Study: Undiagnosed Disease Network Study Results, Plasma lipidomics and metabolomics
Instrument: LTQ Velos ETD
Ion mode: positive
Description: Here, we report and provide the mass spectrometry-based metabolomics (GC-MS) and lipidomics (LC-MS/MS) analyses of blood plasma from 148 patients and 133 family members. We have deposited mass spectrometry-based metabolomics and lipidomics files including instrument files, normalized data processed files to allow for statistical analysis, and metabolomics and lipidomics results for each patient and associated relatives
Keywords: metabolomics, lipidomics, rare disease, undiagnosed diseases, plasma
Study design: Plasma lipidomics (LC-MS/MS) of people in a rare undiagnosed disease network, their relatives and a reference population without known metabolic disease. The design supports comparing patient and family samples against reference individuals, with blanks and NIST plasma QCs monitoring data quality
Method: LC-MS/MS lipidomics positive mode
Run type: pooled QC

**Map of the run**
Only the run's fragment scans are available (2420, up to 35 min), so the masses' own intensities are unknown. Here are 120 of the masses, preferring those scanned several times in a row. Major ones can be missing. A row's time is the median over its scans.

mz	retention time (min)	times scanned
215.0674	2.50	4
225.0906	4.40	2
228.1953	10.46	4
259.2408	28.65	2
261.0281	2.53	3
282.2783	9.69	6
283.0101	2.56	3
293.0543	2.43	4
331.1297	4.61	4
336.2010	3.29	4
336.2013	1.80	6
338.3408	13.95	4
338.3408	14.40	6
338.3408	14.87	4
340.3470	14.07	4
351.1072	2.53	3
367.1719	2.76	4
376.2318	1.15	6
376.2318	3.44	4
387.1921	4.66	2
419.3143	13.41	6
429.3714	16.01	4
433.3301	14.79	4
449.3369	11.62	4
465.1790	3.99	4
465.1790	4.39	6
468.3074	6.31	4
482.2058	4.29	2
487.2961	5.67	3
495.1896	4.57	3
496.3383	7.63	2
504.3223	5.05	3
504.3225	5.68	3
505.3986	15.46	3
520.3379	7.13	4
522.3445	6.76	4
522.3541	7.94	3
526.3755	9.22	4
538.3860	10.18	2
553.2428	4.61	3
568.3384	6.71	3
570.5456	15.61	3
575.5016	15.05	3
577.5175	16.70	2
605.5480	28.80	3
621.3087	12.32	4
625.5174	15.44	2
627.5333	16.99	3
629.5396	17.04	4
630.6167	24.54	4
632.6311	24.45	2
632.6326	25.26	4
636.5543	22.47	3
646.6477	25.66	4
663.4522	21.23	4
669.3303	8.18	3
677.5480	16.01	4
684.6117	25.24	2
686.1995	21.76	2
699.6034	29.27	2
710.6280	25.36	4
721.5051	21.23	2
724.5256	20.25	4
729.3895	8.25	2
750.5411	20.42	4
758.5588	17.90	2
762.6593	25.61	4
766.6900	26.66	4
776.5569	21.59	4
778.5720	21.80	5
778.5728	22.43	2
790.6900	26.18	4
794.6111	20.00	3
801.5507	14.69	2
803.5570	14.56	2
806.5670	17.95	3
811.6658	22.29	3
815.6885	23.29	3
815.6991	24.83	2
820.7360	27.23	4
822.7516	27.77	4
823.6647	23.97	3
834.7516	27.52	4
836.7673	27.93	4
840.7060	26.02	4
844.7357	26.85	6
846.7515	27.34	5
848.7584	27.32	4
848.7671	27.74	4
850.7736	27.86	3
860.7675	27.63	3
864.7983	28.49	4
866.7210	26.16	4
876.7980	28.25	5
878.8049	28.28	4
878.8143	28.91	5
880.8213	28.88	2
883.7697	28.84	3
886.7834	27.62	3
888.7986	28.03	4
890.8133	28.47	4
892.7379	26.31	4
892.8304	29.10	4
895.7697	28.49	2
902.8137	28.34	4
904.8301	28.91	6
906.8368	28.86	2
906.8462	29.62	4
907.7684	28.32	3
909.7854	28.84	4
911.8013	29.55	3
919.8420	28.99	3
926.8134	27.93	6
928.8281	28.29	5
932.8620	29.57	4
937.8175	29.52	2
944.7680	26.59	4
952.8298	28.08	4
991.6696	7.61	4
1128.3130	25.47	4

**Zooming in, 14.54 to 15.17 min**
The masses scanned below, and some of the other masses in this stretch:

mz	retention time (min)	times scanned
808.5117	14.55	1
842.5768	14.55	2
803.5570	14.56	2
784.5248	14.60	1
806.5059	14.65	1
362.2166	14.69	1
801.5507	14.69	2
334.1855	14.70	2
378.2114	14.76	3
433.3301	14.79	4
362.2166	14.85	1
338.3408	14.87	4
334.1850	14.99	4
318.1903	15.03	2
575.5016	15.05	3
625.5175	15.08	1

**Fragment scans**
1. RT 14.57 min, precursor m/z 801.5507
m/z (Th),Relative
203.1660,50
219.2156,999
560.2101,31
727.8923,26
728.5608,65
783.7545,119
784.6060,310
Ion formula probably C48H73N4O6+. This scan alone may not settle the call. Some main peaks are unassigned, so the spectrum may be mixed.

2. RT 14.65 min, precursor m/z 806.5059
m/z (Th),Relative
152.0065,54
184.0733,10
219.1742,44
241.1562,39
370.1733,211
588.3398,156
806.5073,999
[M+Na]+ of C48H69N3O6; a weak lead is CC(C)Cc1cc(Cn2c(=O)n(Cc3cc(CC(C)C)c(O)c(C(C)(C)C)c3)c(=O)n(Cc3cc(CC(C)C)c(O)c(C(C)(C)C)c3)c2=O)cc(C(C)(C)C)c1O or something close to it. Class: Benzene and substituted derivatives.
Annotated peaks: m/z 806.5073 precursor; m/z 370.1733 C18H25N3NaO4+; m/z 241.1562 C15H22NaO+; m/z 219.1742 C15H23O+; m/z 152.0065 C3H3N3NaO3+

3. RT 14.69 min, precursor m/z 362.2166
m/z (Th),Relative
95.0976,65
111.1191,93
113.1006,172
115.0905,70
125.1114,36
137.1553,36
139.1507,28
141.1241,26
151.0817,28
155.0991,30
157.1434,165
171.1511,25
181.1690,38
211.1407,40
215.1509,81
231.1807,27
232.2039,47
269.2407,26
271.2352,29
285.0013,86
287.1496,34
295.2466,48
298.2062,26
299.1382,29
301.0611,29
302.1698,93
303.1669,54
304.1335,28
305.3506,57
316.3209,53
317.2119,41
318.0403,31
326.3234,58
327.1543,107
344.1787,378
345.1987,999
Composition C17H32NO7+; not identified further. This scan alone may not settle the call.

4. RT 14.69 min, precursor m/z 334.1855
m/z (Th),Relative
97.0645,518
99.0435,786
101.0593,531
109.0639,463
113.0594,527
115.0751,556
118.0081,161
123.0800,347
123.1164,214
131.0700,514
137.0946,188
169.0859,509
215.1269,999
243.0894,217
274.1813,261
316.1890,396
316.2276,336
Ion formula probably C15H28NO7+. This spectrum alone may not be enough to confirm it.
Annotated peaks: m/z 215.1269 C11H19O4+; m/z 169.0859 C9H13O3+; m/z 131.0700 C6H11O3+; m/z 123.1164 C9H15+; m/z 123.0800 C8H11O+; m/z 115.0751 C6H11O2+; m/z 113.0594 C6H9O2+; m/z 109.0639 C7H9O+; m/z 101.0593 C5H9O2+; m/z 99.0435 C5H7O2+; m/z 97.0645 C6H9O+

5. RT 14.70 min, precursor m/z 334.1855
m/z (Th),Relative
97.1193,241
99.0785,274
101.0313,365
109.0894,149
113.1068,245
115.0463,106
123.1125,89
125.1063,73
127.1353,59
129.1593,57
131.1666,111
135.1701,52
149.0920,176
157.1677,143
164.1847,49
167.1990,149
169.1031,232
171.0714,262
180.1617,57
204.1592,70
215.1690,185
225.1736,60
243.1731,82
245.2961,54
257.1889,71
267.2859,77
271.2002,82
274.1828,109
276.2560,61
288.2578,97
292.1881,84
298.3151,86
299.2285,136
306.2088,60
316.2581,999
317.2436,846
Low-mass fragments fit 149.0920 C5H13N2O3+, 113.1068 C6H13N2+. Formula: undetermined. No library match.

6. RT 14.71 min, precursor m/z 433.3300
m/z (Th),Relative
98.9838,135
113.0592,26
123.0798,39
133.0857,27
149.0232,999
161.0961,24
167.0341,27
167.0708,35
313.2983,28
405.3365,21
Ion formula probably C27H45O4+.
Annotated peaks: m/z 149.0232 C8H5O3+

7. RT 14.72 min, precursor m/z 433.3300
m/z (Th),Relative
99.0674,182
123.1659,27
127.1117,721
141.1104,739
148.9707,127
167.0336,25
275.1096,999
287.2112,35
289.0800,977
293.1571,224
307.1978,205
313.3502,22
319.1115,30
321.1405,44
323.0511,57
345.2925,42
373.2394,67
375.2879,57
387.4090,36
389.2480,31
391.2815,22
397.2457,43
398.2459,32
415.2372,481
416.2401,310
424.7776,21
Ion formula probably C27H45O4+. Some main peaks are unassigned, so the spectrum may be mixed.

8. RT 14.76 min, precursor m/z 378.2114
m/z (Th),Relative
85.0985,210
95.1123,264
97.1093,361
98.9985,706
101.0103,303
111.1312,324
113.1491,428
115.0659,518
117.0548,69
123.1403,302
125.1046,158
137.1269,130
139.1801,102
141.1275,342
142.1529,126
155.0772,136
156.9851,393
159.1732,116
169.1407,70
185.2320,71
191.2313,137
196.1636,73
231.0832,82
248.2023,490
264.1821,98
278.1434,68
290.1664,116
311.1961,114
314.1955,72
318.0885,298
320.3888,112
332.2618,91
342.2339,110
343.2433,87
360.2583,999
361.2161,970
Low-mass fragments fit 141.1275 C9H17O+, 117.0548 C5H9O3+. Formula: undetermined. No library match.

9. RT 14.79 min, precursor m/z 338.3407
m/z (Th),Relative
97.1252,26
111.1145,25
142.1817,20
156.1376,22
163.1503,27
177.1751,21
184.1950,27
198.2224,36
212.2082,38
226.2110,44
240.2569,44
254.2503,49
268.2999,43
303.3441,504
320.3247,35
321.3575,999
Composition C22H44NO+; not identified further. This scan alone may not settle the call. Some main peaks are unassigned, so the spectrum may be mixed.

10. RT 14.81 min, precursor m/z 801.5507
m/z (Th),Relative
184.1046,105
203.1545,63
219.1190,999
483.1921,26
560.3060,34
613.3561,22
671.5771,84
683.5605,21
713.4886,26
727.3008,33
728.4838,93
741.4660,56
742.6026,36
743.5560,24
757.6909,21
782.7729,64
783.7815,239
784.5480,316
Comes out with scan 2, and the two masses fit one molecule, C48H69N3O6, as [M+Na]+ there and [M+NH4]+ here. So this ion is probably C48H73N4O6+.

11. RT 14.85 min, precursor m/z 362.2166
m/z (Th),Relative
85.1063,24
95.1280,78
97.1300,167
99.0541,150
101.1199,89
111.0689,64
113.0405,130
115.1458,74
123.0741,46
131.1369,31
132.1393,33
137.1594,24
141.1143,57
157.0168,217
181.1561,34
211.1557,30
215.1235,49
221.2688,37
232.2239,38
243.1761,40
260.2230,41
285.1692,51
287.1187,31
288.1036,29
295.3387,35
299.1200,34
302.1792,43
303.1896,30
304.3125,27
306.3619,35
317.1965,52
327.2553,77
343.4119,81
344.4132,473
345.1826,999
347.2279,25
Composition C17H32NO7+; not identified further. This scan alone may not settle the call.

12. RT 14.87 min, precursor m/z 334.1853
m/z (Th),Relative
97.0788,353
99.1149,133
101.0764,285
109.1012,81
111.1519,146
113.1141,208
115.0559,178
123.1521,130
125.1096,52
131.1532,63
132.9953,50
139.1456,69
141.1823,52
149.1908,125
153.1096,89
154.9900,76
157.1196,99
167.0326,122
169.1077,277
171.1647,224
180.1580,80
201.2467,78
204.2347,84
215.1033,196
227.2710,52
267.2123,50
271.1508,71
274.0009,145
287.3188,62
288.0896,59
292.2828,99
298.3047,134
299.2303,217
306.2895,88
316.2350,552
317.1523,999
Low-mass fragments fit 169.1077 C7H13N4O+, 109.1012 C8H13+. Formula: undetermined. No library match.

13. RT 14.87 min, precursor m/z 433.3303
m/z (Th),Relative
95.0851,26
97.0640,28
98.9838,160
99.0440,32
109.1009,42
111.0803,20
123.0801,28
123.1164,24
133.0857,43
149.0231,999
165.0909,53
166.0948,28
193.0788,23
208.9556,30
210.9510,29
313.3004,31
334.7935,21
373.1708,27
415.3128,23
Ion formula probably C27H45O4+.
Annotated peaks: m/z 165.0909 C10H13O2+; m/z 149.0231 C8H5O3+; m/z 109.1009 C8H13+

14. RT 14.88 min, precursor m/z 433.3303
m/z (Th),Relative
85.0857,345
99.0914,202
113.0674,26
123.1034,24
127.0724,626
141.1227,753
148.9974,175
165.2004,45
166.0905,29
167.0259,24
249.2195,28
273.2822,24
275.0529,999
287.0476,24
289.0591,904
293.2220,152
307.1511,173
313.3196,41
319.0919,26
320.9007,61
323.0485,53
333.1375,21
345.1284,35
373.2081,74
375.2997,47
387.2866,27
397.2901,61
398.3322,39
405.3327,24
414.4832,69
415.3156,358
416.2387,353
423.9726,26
Ion formula probably C27H45O4+. This scan alone may not settle the call. Some main peaks are unassigned, so the spectrum may be mixed.

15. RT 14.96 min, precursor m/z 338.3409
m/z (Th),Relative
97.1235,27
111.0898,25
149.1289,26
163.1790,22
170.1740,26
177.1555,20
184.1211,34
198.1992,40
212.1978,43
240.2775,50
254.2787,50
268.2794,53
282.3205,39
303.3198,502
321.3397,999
Ion C22H44NO+, likely [M+H]+ of C22H43NO; structure open. Class: Fatty Acyls. This scan alone may not settle the call.

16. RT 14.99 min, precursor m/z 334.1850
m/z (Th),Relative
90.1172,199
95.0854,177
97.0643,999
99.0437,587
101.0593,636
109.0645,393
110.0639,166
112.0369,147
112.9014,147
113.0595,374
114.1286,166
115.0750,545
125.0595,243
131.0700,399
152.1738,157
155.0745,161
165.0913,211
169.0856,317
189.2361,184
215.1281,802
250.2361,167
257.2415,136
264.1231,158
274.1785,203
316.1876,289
Ion formula probably C15H28NO7+. This spectrum alone may not be enough to confirm it.
Annotated peaks: m/z 264.1231 C14H18NO4+; m/z 215.1281 C11H19O4+; m/z 169.0856 C9H13O3+; m/z 165.0913 C10H13O2+; m/z 131.0700 C6H11O3+; m/z 125.0595 C7H9O2+; m/z 115.0750 C6H11O2+; m/z 113.0595 C6H9O2+; m/z 109.0645 C7H9O+; m/z 101.0593 C5H9O2+; m/z 99.0437 C5H7O2+; m/z 97.0643 C6H9O+; m/z 95.0854 C7H11+

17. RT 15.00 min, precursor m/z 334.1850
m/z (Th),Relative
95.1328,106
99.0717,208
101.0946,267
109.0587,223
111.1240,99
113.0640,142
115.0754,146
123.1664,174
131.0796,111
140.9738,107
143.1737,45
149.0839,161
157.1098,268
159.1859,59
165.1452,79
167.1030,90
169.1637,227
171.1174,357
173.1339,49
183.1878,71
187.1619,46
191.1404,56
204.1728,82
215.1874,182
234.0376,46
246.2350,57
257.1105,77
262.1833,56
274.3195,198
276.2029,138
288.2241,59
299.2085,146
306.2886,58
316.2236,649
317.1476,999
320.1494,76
Low-mass fragments fit 159.1859 C9H23N2+, 115.0754 C6H11O2+. Formula: undetermined. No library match.

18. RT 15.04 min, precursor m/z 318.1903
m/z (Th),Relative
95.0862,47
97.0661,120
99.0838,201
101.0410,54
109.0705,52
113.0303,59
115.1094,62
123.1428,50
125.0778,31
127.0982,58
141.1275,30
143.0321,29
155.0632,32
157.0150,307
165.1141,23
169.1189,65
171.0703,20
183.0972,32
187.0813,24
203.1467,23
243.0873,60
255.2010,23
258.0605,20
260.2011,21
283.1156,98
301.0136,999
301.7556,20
Composition C15H28NO6+; not identified further. This scan alone may not settle the call. Some main peaks are unassigned, so the spectrum may be mixed.

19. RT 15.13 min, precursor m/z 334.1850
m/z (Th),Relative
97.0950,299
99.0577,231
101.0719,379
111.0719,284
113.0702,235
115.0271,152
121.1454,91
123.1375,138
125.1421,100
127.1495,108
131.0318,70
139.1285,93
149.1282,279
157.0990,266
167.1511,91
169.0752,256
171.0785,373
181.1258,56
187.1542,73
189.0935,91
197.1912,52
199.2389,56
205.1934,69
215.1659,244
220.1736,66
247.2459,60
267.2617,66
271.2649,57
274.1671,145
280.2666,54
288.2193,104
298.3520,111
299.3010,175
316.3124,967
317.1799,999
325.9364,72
Low-mass fragments fit 149.1282 C6H17N2O2+, 113.0702 C5H9N2O+. Formula: undetermined. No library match.

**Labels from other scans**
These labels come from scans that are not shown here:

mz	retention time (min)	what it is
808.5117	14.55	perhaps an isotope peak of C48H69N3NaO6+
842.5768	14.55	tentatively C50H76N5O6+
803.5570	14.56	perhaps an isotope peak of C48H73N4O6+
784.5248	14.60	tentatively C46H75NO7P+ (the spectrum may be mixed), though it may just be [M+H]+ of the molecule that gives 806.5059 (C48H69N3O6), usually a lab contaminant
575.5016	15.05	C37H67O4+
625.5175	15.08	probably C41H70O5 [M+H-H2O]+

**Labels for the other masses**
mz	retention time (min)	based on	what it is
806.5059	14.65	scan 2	tentatively CC(C)Cc1cc(Cn2c(=O)n(Cc3cc(CC(C)C)c(O)c(C(C)(C)C)c3)c(=O)n(Cc3cc(CC(C)C)c(O)c(C(C)(C)C)c3)c2=O)cc(C(C)(C)C)c1O or an isomer, C48H69N3O6 [M+Na]+, usually a lab contaminant
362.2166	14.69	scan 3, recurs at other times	probably C17H32NO7+ (perhaps background, or a peak's tail)
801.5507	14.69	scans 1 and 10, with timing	probably [M+NH4]+ of the molecule that gives 806.5059 (C48H69N3O6), usually a lab contaminant
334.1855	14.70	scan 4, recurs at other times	tentatively C15H28NO7+ (perhaps background, or a peak's tail)
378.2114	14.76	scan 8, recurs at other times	no label (perhaps background, or a peak's tail)
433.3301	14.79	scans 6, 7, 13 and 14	tentatively C27H45O4+
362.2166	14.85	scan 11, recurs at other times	probably C17H32NO7+ (perhaps background, or a peak's tail)
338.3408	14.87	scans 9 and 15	probably C22H43NO [M+H]+
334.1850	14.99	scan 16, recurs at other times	tentatively C15H28NO7+ (perhaps background, or a peak's tail)
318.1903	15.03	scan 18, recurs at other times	probably C15H28NO6+ (the spectrum may be mixed) (perhaps background, or a peak's tail)

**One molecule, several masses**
- At 14.65 min, 2 masses probably come from one molecule, tentatively CC(C)Cc1cc(Cn2c(=O)n(Cc3cc(CC(C)C)c(O)c(C(C)(C)C)c3)c(=O)n(Cc3cc(CC(C)C)c(O)c(C(C)(C)C)c3)c2=O)cc(C(C)(C)C)c1O or an isomer (C48H69N3O6), usually a lab contaminant: 806.5059 [M+Na]+ and 801.5507 [M+NH4]+.